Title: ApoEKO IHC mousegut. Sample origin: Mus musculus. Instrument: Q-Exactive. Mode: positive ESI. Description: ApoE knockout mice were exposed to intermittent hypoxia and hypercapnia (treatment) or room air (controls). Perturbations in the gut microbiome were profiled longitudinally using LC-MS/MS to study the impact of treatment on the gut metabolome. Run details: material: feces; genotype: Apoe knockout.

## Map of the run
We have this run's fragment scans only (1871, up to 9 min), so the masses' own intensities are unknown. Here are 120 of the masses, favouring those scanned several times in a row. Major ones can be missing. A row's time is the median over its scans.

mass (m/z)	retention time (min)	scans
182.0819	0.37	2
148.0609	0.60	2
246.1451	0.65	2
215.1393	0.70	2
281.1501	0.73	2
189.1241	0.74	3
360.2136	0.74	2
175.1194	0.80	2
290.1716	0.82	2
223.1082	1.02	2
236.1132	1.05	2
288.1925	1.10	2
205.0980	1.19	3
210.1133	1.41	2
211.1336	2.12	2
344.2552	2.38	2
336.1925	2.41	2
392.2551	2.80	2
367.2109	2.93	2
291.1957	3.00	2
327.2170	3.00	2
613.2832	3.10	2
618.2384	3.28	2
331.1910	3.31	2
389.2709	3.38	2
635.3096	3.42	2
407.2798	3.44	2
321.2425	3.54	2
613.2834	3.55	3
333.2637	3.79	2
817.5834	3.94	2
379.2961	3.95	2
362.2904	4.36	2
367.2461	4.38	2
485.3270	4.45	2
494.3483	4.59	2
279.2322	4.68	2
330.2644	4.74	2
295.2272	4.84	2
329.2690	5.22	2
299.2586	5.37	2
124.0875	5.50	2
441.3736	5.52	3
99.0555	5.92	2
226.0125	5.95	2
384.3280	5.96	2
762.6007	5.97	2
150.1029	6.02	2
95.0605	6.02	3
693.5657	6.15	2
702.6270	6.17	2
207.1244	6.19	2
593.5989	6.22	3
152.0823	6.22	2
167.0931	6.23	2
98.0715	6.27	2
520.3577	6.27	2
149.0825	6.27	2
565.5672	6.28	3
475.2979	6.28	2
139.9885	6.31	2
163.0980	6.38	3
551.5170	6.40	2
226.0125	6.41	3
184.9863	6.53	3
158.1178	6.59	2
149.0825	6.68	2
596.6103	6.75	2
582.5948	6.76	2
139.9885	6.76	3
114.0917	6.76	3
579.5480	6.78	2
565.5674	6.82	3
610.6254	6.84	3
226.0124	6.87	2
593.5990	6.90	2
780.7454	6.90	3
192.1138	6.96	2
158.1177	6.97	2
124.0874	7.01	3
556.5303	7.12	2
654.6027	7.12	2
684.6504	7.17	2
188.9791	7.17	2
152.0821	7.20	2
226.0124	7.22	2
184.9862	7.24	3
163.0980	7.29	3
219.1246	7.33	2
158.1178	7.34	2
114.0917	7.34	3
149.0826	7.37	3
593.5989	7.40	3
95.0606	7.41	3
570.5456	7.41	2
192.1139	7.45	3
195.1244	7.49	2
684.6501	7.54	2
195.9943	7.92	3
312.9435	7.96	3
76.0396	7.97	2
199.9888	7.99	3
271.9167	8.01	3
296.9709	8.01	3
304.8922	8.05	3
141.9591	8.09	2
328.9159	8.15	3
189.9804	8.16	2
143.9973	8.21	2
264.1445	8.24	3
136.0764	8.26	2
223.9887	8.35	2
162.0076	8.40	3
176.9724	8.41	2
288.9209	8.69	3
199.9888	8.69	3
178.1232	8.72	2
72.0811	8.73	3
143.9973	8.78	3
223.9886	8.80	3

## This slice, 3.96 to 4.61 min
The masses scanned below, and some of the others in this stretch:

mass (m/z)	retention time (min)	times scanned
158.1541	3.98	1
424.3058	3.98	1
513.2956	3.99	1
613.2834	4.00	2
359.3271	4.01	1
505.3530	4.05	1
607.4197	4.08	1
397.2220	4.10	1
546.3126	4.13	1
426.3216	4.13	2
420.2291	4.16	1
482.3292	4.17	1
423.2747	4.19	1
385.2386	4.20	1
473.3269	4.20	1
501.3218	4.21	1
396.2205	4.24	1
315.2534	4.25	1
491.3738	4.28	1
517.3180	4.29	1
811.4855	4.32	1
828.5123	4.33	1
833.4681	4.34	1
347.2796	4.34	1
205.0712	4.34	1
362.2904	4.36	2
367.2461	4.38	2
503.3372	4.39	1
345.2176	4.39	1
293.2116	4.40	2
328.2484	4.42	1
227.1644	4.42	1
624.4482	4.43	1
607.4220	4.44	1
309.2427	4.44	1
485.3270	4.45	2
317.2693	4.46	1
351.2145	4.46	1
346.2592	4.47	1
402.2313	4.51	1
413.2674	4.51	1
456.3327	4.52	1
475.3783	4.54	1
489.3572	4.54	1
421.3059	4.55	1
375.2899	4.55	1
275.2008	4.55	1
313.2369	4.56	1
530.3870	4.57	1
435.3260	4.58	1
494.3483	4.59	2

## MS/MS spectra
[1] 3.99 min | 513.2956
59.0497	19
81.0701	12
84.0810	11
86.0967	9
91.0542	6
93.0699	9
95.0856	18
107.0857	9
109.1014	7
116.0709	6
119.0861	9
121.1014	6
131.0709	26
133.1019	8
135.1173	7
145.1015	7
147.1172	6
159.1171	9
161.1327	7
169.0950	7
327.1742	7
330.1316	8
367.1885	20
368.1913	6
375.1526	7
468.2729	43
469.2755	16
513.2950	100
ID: Best ion formula, uncertain: C27H42N2NaO6+. Another ion of the same compound would help confirm this. Confidence 0.58.
Peaks:
  513.2950 C27H42N2NaO6+ precursor
  468.2729 C26H39NNaO5+ loss of CH3NO
  375.1526 C17H24N2NaO6+ loss of C10H18
  330.1316 C16H21NNaO5+ loss of C11H21NO
  327.1742 C24H23O+
  169.0950 C6H14N2NaO2+
  161.1327 C12H17+
  159.1171 C12H15+
  147.1172 C11H15+
  145.1015 C11H13+
  135.1173 C10H15+
  133.1019 C10H13+
  131.0709 C6H11O3+
  121.1014 C9H13+
  119.0861 C9H11+
  116.0709 C5H10NO2+
  109.1014 C8H13+
  107.0857 C8H11+
  95.0856 C7H11+
  93.0699 C7H9+
  91.0542 C7H7+
  86.0967 C5H12N+
  84.0810 C5H10N+
  81.0701 C6H9+
  59.0497 C3H7O+

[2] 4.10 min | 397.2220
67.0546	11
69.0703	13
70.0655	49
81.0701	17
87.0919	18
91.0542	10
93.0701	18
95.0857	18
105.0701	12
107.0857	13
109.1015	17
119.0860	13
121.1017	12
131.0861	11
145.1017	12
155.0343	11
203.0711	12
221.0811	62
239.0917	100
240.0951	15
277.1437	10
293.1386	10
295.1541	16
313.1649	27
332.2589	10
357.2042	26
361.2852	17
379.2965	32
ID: By mass alone: 155.0343 C7H7O4+, 145.1017 C11H13+, 131.0861 C10H11+, 121.1017 C9H13+, 119.0860 C9H11+, 109.1015 C8H13+, 107.0857 C8H11+, 105.0701 C8H9+, 95.0857 C7H11+, 93.0701 C7H9+, 91.0542 C7H7+, 87.0919 C4H11N2+, 81.0701 C6H9+, 70.0655 C4H8N+, 69.0703 C5H9+, 67.0546 C5H7+. Often a marker: 70.0655 (proline immonium); isomers are possible. Formula: undetermined. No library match.

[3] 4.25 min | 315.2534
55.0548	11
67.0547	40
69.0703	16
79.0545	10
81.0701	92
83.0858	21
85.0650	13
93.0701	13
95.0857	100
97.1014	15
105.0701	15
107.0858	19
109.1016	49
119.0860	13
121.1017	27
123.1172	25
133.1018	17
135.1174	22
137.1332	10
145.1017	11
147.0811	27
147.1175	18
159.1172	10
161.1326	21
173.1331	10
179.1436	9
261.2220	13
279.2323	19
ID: Ion C18H35O4+, likely [M+H]+ of C18H34O4; structure open. Confidence 0.79.
Chance of each structure for C18H34O4 [M+H]+:
  0.10 18-hydroxy-(9,10)-epoxy-octadecanoate, O=C(O)CCCCCCCC1OC1CCCCCCCCO
  0.90 not listed
Peaks:
  279.2323 C18H31O2+ loss of 2 H2O
  261.2220 C18H29O+ loss of 3 H2O
  173.1331 C13H17+
  161.1326 C12H17+
  159.1172 C12H15+
  147.1175 C11H15+
  147.0811 C10H11O+
  145.1017 C11H13+
  137.1332 C10H17+ loss of C8H18O4
  135.1174 C10H15+
  133.1018 C10H13+
  123.1172 C9H15+ loss of C9H20O4
  121.1017 C9H13+
  119.0860 C9H11+
  109.1016 C8H13+
  107.0858 C8H11+
  105.0701 C8H9+
  97.1014 C7H13+
  95.0857 C7H11+
  93.0701 C7H9+
  85.0650 C5H9O+
  83.0858 C6H11+
  81.0701 C6H9+
  79.0545 C6H7+
  69.0703 C5H9+
  67.0547 C5H7+
  55.0548 C4H7+

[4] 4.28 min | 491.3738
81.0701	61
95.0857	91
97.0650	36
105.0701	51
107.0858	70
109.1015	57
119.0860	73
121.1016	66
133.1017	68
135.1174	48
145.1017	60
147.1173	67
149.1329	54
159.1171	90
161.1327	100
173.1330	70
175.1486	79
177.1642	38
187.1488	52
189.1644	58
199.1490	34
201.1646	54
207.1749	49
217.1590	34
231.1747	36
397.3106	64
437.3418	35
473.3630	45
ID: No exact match. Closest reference: Protopanaxatriol, CC(C)=CCCC(C)(O)C1CCC2(C)C1C(O)CC1C3(C)CCC(O)C(C)(C)C3C(O)CC12C ([M+H]+ 477.3938), shifted by +13.9793 (+O -H2). (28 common, 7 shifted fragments) Likely C30H50O5, observed as [M+H]+. Treat the relationship as a lead only.
Peaks:
  473.3630 C30H49O4+ loss of H2O
  437.3418 C30H45O2+ loss of 3 H2O
  231.1747 C16H23O+
  217.1590 C15H21O+
  207.1749 C14H23O+
  189.1644 C14H21+
  187.1488 C14H19+
  175.1486 C13H19+
  173.1330 C13H17+
  161.1327 C12H17+
  159.1171 C12H15+
  149.1329 C11H17+
  147.1173 C11H15+
  145.1017 C11H13+
  135.1174 C10H15+
  133.1017 C10H13+
  121.1016 C9H13+
  119.0860 C9H11+
  109.1015 C8H13+
  107.0858 C8H11+
  105.0701 C8H9+
  97.0650 C6H9O+
  95.0857 C7H11+
  81.0701 C6H9+

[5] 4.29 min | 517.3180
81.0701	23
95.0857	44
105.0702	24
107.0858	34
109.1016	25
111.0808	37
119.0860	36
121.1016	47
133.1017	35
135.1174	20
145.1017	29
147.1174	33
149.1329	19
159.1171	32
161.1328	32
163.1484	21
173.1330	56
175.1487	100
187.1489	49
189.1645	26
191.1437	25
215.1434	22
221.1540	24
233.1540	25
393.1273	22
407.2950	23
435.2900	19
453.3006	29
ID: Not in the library, but it fragments like ilexgeninA (CC1CCC2(C(=O)O)CCC3(C)C(=CCC4C5(C)CCC(O)C(C)(C(=O)O)C5CCC43C)C2C1(C)O) offset by +13.9793 = +O -H2. 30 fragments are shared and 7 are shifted. Likely C30H44O7, observed as [M+H]+. Reads as CH2 oxidized to a carbonyl. The scaffold is a hypothesis.
Peaks:
  453.3006 C29H41O4+ loss of CH2O2 + H2O
  435.2900 C29H39O3+
  407.2950 C28H39O2+ loss of C2H6O5
  233.1540 C15H21O2+
  221.1540 C14H21O2+
  215.1434 C15H19O+
  191.1437 C13H19O+
  189.1645 C14H21+
  187.1489 C14H19+
  175.1487 C13H19+
  173.1330 C13H17+
  163.1484 C12H19+
  161.1328 C12H17+
  159.1171 C12H15+
  149.1329 C11H17+
  147.1174 C11H15+
  145.1017 C11H13+
  135.1174 C10H15+
  133.1017 C10H13+
  121.1016 C9H13+
  119.0860 C9H11+
  109.1016 C8H13+
  107.0858 C8H11+
  105.0702 C8H9+
  95.0857 C7H11+
  81.0701 C6H9+

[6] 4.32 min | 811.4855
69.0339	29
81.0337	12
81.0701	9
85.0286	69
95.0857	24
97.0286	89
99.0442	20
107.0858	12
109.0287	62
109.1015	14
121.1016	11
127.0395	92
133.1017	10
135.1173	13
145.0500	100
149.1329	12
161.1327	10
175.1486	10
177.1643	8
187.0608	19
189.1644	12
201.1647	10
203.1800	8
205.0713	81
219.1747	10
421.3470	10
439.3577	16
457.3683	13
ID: Ion C43H71O14+, likely [M+H]+ of C43H70O14; structure open. Confidence 0.99.
Peaks:
  457.3683 C30H49O3+
  439.3577 C30H47O2+
  421.3470 C30H45O+
  219.1747 C15H23O+
  205.0713 C8H13O6+
  203.1800 C15H23+
  201.1647 C15H21+
  189.1644 C14H21+
  187.0608 C8H11O5+
  177.1643 C13H21+
  175.1486 C13H19+
  161.1327 C12H17+
  149.1329 C11H17+
  145.0500 C6H9O4+
  135.1173 C10H15+
  133.1017 C10H13+
  127.0395 C6H7O3+
  121.1016 C9H13+
  109.1015 C8H13+
  109.0287 C6H5O2+
  107.0858 C8H11+
  99.0442 C5H7O2+
  97.0286 C5H5O2+
  95.0857 C7H11+
  85.0286 C4H5O2+
  81.0701 C6H9+
  81.0337 C5H5O+
  69.0339 C4H5O+

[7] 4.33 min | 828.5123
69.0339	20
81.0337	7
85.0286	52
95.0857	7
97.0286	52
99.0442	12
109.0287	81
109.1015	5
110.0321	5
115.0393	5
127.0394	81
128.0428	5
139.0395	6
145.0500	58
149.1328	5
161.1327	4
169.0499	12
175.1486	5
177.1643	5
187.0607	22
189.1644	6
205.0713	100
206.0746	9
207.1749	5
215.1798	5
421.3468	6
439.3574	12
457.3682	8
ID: Elutes with scan 6, and together they fit one molecule, C43H70O14, as [M+H]+ there and [M+NH4]+ here. The ion is then C43H74NO14+.
Peaks:
  457.3682 C30H49O3+
  439.3574 C30H47O2+
  421.3468 C30H45O+
  215.1798 C16H23+
  207.1749 C14H23O+
  205.0713 C8H13O6+
  189.1644 C14H21+
  187.0607 C8H11O5+
  177.1643 C13H21+
  175.1486 C13H19+
  169.0499 C8H9O4+
  161.1327 C12H17+
  149.1328 C11H17+
  145.0500 C6H9O4+
  139.0395 C7H7O3+
  127.0394 C6H7O3+
  115.0393 C5H7O3+
  109.1015 C8H13+
  109.0287 C6H5O2+
  99.0442 C5H7O2+
  97.0286 C5H5O2+
  95.0857 C7H11+
  85.0286 C4H5O2+
  81.0337 C5H5O+
  69.0339 C4H5O+

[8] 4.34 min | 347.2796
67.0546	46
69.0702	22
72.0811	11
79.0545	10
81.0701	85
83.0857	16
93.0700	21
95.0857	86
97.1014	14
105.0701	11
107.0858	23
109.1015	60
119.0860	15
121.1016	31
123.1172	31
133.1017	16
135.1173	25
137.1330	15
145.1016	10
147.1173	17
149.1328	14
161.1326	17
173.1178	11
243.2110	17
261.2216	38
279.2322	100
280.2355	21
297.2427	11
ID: Ion C19H39O5+, likely [M+H]+ of C19H38O5; structure open. Confidence 0.98.
Chance of each structure for C19H38O5 [M+H]+:
  0.04 methyl 9,10,18-trihydroxyoctadecanoate, COC(=O)CCCCCCCC(O)C(O)CCCCCCCCO
  0.04 9,18-dihydroxy-10-methoxyoctadecanoic acid, COC(CCCCCCCCO)C(O)CCCCCCCC(=O)O
  0.04 10,18-dihydroxy-9-methoxyoctadecanoic acid, COC(CCCCCCCC(=O)O)C(O)CCCCCCCCO
  0.88 not listed
Peaks:
  297.2427 C18H33O3+
  279.2322 C18H31O2+
  261.2216 C18H29O+
  243.2110 C18H27+
  173.1178 C9H17O3+ loss of C10H22O2
  161.1326 C12H17+
  149.1328 C11H17+
  147.1173 C11H15+
  145.1016 C11H13+
  137.1330 C10H17+
  135.1173 C10H15+
  133.1017 C10H13+
  123.1172 C9H15+
  121.1016 C9H13+
  119.0860 C9H11+
  109.1015 C8H13+
  107.0858 C8H11+
  105.0701 C8H9+
  97.1014 C7H13+
  95.0857 C7H11+
  93.0700 C7H9+
  83.0857 C6H11+
  81.0701 C6H9+
  79.0545 C6H7+
  69.0702 C5H9+
  67.0546 C5H7+

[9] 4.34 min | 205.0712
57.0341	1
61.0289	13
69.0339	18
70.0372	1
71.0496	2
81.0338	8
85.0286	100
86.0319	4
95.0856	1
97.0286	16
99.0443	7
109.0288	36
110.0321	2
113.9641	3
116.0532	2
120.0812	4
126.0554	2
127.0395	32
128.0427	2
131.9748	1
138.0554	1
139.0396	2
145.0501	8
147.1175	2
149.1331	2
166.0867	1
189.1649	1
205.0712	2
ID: The ion is C8H13O6+. Confidence 1.00.
Peaks:
  205.0712 C8H13O6+ precursor
  145.0501 C6H9O4+ loss of C2H4O2
  127.0395 C6H7O3+ loss of C2H6O3
  109.0288 C6H5O2+
  99.0443 C5H7O2+ loss of C3H6O4
  97.0286 C5H5O2+ loss of C3H8O4
  85.0286 C4H5O2+ loss of C4H8O4
  81.0338 C5H5O+ loss of C3H8O5
  69.0339 C4H5O+ loss of C4H8O5
  61.0289 C2H5O2+ loss of C6H8O4

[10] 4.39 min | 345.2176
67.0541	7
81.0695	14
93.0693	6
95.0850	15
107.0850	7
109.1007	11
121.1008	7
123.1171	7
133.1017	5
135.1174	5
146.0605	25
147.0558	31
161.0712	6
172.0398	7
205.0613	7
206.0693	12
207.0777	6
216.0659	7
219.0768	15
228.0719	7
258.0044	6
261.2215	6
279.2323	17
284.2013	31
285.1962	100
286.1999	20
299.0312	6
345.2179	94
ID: Ion C20H29N2O3+, likely [M+H]+ of C20H28N2O3; structure open. Confidence 0.82.
Peaks:
  345.2179 C20H29N2O3+ precursor
  285.1962 C18H25N2O+ loss of C2H4O2
  284.2013 C19H26NO+ loss of CH3NO2
  261.2215 C18H29O+ loss of C2N2O2
  219.0768 C11H11N2O3+ loss of C9H18
  216.0659 C12H10NO3+ loss of C8H19N
  207.0777 C10H11N2O3+ loss of C10H18
  206.0693 C10H10N2O3+•
  205.0613 C10H9N2O3+ loss of C10H20
  172.0398 C10H6NO2+ loss of C10H23NO
  161.0712 C9H9N2O+ loss of C11H20O2
  147.0558 C8H7N2O+ loss of C12H22O2
  146.0605 C9H8NO+ loss of C11H21NO2
  135.1174 C10H15+
  133.1017 C10H13+
  123.1171 C9H15+
  121.1008 C9H13+
  109.1007 C8H13+
  107.0850 C8H11+
  95.0850 C7H11+
  93.0693 C7H9+
  81.0695 C6H9+
  67.0541 C5H7+

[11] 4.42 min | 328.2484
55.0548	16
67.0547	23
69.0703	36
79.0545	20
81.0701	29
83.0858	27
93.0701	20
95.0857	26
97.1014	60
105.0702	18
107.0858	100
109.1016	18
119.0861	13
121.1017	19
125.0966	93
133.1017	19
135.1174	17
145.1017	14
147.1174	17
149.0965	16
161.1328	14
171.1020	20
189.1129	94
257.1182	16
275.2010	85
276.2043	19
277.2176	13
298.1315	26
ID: Ion C18H34NO4+, likely [M+NH4]+ of C18H30O4; structure open. Confidence 0.95.
Peaks:
  275.2010 C18H27O2+ loss of 2 H2O + NH3
  189.1129 C9H17O4+ loss of C9H17N
  171.1020 C9H15O3+ loss of C9H19NO
  161.1328 C12H17+
  149.0965 C10H13O+
  147.1174 C11H15+
  145.1017 C11H13+
  135.1174 C10H15+ loss of C8H19NO4
  133.1017 C10H13+
  125.0966 C8H13O+
  121.1017 C9H13+
  119.0861 C9H11+
  109.1016 C8H13+
  107.0858 C8H11+
  105.0702 C8H9+
  97.1014 C7H13+
  95.0857 C7H11+
  93.0701 C7H9+
  83.0858 C6H11+
  81.0701 C6H9+
  79.0545 C6H7+
  69.0703 C5H9+
  67.0547 C5H7+
  55.0548 C4H7+

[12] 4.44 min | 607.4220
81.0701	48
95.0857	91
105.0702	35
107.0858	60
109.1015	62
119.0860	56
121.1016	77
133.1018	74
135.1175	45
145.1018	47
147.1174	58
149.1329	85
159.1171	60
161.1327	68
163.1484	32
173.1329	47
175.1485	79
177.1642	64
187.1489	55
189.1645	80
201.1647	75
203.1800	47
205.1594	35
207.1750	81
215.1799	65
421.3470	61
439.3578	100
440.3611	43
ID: Ion C35H59O8+, likely [M+H]+ of C35H58O8; structure open. Confidence 0.96.
Chance of each structure for C35H58O8 [M+H]+:
  0.13 CC1(C)CC2C3=CCC4C5(C)CCC(O)C(C)(CO)C5CCC4(C)C3(C)CCC2(C)C(OC2OCC(O)C(O)C2O)C1O
  0.05 CC1(C)CC2C3=CCC4C5(C)CCC(O)C(C)(CO)C5CCC4(C)C3(C)CCC2(C)C(O)C1OC1OCC(O)C(O)C1O
  0.82 not listed
Peaks:
  439.3578 C30H47O2+ loss of C5H12O6
  215.1799 C16H23+
  207.1750 C14H23O+
  205.1594 C14H21O+
  203.1800 C15H23+
  201.1647 C15H21+
  189.1645 C14H21+
  187.1489 C14H19+
  177.1642 C13H21+
  175.1485 C13H19+
  173.1329 C13H17+
  163.1484 C12H19+
  161.1327 C12H17+
  159.1171 C12H15+
  149.1329 C11H17+
  147.1174 C11H15+
  145.1018 C11H13+
  135.1175 C10H15+
  133.1018 C10H13+
  121.1016 C9H13+
  119.0860 C9H11+
  109.1015 C8H13+
  107.0858 C8H11+
  105.0702 C8H9+
  95.0857 C7H11+
  81.0701 C6H9+

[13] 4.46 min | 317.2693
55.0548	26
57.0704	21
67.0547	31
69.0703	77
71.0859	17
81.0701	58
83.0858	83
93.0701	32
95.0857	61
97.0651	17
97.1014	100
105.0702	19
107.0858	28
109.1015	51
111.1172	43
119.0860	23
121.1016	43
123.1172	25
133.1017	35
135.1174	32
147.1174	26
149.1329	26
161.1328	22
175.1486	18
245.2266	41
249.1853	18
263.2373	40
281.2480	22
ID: Ion C18H37O4+, likely [M+H]+ of C18H36O4; structure open. Confidence 0.97.
Peaks:
  281.2480 C18H33O2+ loss of 2 H2O
  263.2373 C18H31O+ loss of 3 H2O
  245.2266 C18H29+
  161.1328 C12H17+
  149.1329 C11H17+
  147.1174 C11H15+
  135.1174 C10H15+
  133.1017 C10H13+
  123.1172 C9H15+
  121.1016 C9H13+
  119.0860 C9H11+
  111.1172 C8H15+
  109.1015 C8H13+
  107.0858 C8H11+
  105.0702 C8H9+
  97.1014 C7H13+
  97.0651 C6H9O+
  95.0857 C7H11+
  93.0701 C7H9+
  83.0858 C6H11+
  81.0701 C6H9+
  71.0859 C5H11+
  69.0703 C5H9+
  67.0547 C5H7+
  57.0704 C4H9+
  55.0548 C4H7+

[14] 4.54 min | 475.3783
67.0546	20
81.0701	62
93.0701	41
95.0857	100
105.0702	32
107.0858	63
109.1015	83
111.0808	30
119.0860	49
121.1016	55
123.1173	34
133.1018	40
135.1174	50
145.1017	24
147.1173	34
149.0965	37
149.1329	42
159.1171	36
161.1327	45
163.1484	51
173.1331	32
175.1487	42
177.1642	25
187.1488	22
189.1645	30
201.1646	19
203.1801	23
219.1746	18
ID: The ion is C30H51O4+. Confidence 1.00.
Peaks:
  219.1746 C15H23O+
  203.1801 C15H23+
  201.1646 C15H21+
  189.1645 C14H21+
  187.1488 C14H19+
  177.1642 C13H21+
  175.1487 C13H19+
  173.1331 C13H17+
  163.1484 C12H19+
  161.1327 C12H17+
  159.1171 C12H15+
  149.1329 C11H17+
  149.0965 C10H13O+
  147.1173 C11H15+
  145.1017 C11H13+
  135.1174 C10H15+
  133.1018 C10H13+
  123.1173 C9H15+
  121.1016 C9H13+
  119.0860 C9H11+
  111.0808 C7H11O+
  109.1015 C8H13+
  107.0858 C8H11+
  105.0702 C8H9+
  95.0857 C7H11+
  93.0701 C7H9+
  81.0701 C6H9+
  67.0546 C5H7+

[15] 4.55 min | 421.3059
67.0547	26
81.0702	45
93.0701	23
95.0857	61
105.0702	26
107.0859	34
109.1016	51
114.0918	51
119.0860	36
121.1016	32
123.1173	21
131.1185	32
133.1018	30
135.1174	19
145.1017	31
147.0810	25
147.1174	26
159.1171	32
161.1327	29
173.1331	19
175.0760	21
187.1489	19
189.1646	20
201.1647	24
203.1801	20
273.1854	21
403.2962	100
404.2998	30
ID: Best ion formula, uncertain: C24H41N2O4+. Confidence 0.59.
Peaks:
  403.2962 C24H39N2O3+ loss of H2O
  273.1854 C18H25O2+ loss of C6H16N2O2
  203.1801 C15H23+
  201.1647 C15H21+
  189.1646 C14H21+
  187.1489 C14H19+
  175.0760 C11H11O2+
  173.1331 C13H17+
  161.1327 C12H17+
  159.1171 C12H15+
  147.1174 C11H15+
  147.0810 C10H11O+
  145.1017 C11H13+
  135.1174 C10H15+
  133.1018 C10H13+
  131.1185 C6H15N2O+
  123.1173 C9H15+
  121.1016 C9H13+
  119.0860 C9H11+
  114.0918 C6H12NO+
  109.1016 C8H13+
  107.0859 C8H11+
  105.0702 C8H9+
  95.0857 C7H11+
  93.0701 C7H9+
  81.0702 C6H9+
  67.0547 C5H7+

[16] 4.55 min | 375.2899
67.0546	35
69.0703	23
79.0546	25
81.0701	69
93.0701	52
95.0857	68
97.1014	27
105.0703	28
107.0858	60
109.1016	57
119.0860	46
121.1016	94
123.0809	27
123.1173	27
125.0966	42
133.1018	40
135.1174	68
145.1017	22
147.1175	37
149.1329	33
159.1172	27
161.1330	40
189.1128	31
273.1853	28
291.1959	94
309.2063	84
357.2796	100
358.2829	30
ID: The ion is C24H39O3+. Confidence 1.00.
Peaks:
  357.2796 C24H37O2+ loss of H2O
  291.1959 C18H27O3+ loss of C6H12
  273.1853 C18H25O2+ loss of C6H14O
  161.1330 C12H17+
  159.1172 C12H15+
  149.1329 C11H17+
  147.1175 C11H15+
  145.1017 C11H13+
  135.1174 C10H15+
  133.1018 C10H13+
  125.0966 C8H13O+
  123.1173 C9H15+
  123.0809 C8H11O+
  121.1016 C9H13+
  119.0860 C9H11+
  109.1016 C8H13+
  107.0858 C8H11+
  105.0703 C8H9+
  97.1014 C7H13+
  95.0857 C7H11+
  93.0701 C7H9+
  81.0701 C6H9+
  79.0546 C6H7+
  69.0703 C5H9+
  67.0546 C5H7+

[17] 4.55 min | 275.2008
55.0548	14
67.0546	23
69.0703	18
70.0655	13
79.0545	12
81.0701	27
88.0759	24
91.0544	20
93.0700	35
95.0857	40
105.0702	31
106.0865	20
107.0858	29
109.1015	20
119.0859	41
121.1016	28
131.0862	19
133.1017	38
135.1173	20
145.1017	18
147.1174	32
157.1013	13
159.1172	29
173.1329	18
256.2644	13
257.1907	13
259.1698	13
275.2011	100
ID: Losses from the precursor: H2O to 257.1907. By mass alone: 173.1329 C13H17+, 159.1172 C12H15+, 157.1013 C12H13+, 147.1174 C11H15+, 145.1017 C11H13+, 135.1173 C10H15+, 133.1017 C10H13+, 131.0862 C10H11+, 121.1016 C9H13+, 119.0859 C9H11+, 109.1015 C8H13+, 107.0858 C8H11+, 105.0702 C8H9+, 95.0857 C7H11+, 93.0700 C7H9+, 91.0544 C7H7+, 81.0701 C6H9+, 79.0545 C6H7+, 70.0655 C4H8N+, 69.0703 C5H9+, 67.0546 C5H7+, 55.0548 C4H7+. Often a marker: 91.0544 (benzyl or tropylium), 70.0655 (proline immonium); isomers are possible. Formula: undetermined. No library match.

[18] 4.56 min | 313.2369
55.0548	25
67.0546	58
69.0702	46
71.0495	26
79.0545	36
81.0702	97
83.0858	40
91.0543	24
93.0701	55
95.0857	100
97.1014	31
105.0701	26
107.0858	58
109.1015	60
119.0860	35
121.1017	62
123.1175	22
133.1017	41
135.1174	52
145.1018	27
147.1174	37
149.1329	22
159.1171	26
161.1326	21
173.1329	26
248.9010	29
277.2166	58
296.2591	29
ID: Level 3: related to FA 18:2;O, with +O (+15.9949 Da). 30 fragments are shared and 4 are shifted. Likely C18H32O4, observed as [M+H]+. Likely change: an extra oxygen (hydroxylated or oxidized form). The scaffold is a hypothesis.
Peaks:
  277.2166 C18H29O2+ loss of 2 H2O
  161.1326 C12H17+
  159.1171 C12H15+
  149.1329 C11H17+ loss of C7H16O4
  147.1174 C11H15+
  145.1018 C11H13+
  135.1174 C10H15+ loss of C8H18O4
  133.1017 C10H13+
  123.1175 C9H15+ loss of C9H18O4
  121.1017 C9H13+ loss of C9H20O4
  119.0860 C9H11+
  109.1015 C8H13+
  107.0858 C8H11+
  105.0701 C8H9+
  97.1014 C7H13+
  95.0857 C7H11+
  93.0701 C7H9+
  91.0543 C7H7+
  83.0858 C6H11+
  81.0702 C6H9+
  79.0545 C6H7+
  71.0495 C4H7O+
  69.0702 C5H9+
  67.0546 C5H7+
  55.0548 C4H7+

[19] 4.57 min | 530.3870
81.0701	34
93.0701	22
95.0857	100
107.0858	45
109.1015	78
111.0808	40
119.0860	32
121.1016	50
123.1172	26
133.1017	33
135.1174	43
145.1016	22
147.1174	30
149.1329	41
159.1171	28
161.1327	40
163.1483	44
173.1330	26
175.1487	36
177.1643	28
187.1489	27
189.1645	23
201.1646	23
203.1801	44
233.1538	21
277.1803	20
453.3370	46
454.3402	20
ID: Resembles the [M+NH4]+ spectrum of 2a-Acetoxy-3,22-stictandione (CC(=O)OC1CC2(C)C(CCC3(C)C2CCC2C4(C)CCC(C)(C)C(=O)C4CCC23C)C(C)(C)C1=O, m/z 516.4047); the precursor differs by +O -H2. (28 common, 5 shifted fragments) So [M+NH4]+ of C32H48O5. Treat the relationship as a lead only.
Peaks:
  453.3370 C30H45O3+ loss of C2H7NO2
  233.1538 C15H21O2+
  203.1801 C15H23+
  201.1646 C15H21+
  189.1645 C14H21+
  187.1489 C14H19+
  177.1643 C13H21+
  175.1487 C13H19+
  173.1330 C13H17+
  163.1483 C12H19+
  161.1327 C12H17+
  159.1171 C12H15+
  149.1329 C11H17+
  147.1174 C11H15+
  145.1016 C11H13+
  135.1174 C10H15+
  133.1017 C10H13+
  123.1172 C9H15+
  121.1016 C9H13+
  119.0860 C9H11+
  111.0808 C7H11O+
  109.1015 C8H13+
  107.0858 C8H11+
  95.0857 C7H11+
  93.0701 C7H9+
  81.0701 C6H9+

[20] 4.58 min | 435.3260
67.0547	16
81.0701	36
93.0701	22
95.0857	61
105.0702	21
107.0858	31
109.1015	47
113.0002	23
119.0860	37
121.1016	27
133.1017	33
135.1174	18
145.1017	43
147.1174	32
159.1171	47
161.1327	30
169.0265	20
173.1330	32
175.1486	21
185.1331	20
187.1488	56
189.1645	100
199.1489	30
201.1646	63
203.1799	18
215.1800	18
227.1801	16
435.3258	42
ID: The ion is C30H43O2+. Confidence 1.00.
Peaks:
  435.3258 C30H43O2+ precursor
  227.1801 C17H23+
  215.1800 C16H23+
  203.1799 C15H23+
  201.1646 C15H21+
  199.1489 C15H19+
  189.1645 C14H21+
  187.1488 C14H19+
  185.1331 C14H17+
  175.1486 C13H19+
  173.1330 C13H17+
  161.1327 C12H17+
  159.1171 C12H15+
  147.1174 C11H15+
  145.1017 C11H13+
  135.1174 C10H15+
  133.1017 C10H13+
  121.1016 C9H13+
  119.0860 C9H11+
  109.1015 C8H13+
  107.0858 C8H11+
  105.0702 C8H9+
  95.0857 C7H11+
  93.0701 C7H9+
  81.0701 C6H9+
  67.0547 C5H7+

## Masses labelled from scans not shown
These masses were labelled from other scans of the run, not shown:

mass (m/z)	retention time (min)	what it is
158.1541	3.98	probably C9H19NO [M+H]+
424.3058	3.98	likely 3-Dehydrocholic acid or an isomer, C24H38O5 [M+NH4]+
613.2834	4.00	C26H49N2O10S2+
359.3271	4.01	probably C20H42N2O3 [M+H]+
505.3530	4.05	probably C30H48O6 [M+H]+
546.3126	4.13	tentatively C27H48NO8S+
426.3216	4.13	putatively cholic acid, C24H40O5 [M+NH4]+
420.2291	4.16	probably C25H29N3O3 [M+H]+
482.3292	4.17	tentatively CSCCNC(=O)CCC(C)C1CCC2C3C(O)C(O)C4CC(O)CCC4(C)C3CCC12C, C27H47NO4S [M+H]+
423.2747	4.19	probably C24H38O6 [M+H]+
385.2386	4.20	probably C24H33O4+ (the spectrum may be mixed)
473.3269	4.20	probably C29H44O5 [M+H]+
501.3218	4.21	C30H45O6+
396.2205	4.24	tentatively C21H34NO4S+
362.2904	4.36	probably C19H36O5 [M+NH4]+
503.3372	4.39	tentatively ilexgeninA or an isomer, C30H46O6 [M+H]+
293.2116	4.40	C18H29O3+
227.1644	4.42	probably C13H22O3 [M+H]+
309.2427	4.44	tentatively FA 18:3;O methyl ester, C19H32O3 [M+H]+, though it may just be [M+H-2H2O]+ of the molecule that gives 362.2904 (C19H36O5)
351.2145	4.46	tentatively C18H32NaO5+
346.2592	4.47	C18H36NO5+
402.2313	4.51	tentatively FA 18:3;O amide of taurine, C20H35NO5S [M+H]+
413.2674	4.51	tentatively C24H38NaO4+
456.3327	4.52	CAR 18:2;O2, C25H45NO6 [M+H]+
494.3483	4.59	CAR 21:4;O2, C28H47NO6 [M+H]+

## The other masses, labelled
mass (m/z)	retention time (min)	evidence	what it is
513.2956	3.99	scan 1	tentatively C27H42N2NaO6+
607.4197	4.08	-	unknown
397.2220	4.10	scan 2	unknown
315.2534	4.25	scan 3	probably C18H34O4 [M+H]+
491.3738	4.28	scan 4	probably C30H50O5 [M+H]+
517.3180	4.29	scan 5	probably C30H44O7 [M+H]+
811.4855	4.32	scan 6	probably C43H70O14 [M+H]+
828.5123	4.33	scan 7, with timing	probably [M+NH4]+ of the molecule that gives 811.4855 (C43H70O14)
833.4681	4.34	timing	probably [M+Na]+ of the molecule that gives 811.4855 (C43H70O14)
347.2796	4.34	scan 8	probably C19H38O5 [M+H]+
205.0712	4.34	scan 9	C8H13O6+
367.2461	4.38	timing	probably [M+Na]+ of the molecule that gives 362.2904 (C19H36O5)
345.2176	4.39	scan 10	probably C20H28N2O3 [M+H]+
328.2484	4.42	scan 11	probably C18H30O4 [M+NH4]+
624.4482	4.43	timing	probably [M+NH4]+ of the molecule that gives 607.4220 (C35H58O8)
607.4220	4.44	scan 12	probably C35H58O8 [M+H]+
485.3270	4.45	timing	probably [M+H-H2O]+ of the molecule that gives 503.3372 (tentatively ilexgeninA or an isomer)
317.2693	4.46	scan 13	probably C18H36O4 [M+H]+
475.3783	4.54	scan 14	C30H51O4+
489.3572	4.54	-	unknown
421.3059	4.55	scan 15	tentatively C24H41N2O4+
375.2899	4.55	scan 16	C24H39O3+
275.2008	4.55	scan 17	unknown
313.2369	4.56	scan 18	probably C18H32O4 [M+H]+
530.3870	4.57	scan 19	probably C32H48O5 [M+NH4]+
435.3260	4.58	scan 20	C30H43O2+

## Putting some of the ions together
- At 4.32 min, 3 masses probably come from one molecule, C43H70O14: 811.4855 [M+H]+, 833.4681 [M+Na]+ and 828.5123 [M+NH4]+.
- At 4.36 min, 2 masses probably come from one molecule, C19H36O5: 362.2904 [M+NH4]+ and 367.2461 [M+Na]+.
- At 4.39 min, 2 masses probably come from one molecule, tentatively ilexgeninA or an isomer (C30H46O6): 503.3372 [M+H]+ and 485.3270 [M+H-H2O]+.
- At 4.44 min, 2 masses probably come from one molecule, C35H58O8: 607.4220 [M+H]+ and 624.4482 [M+NH4]+.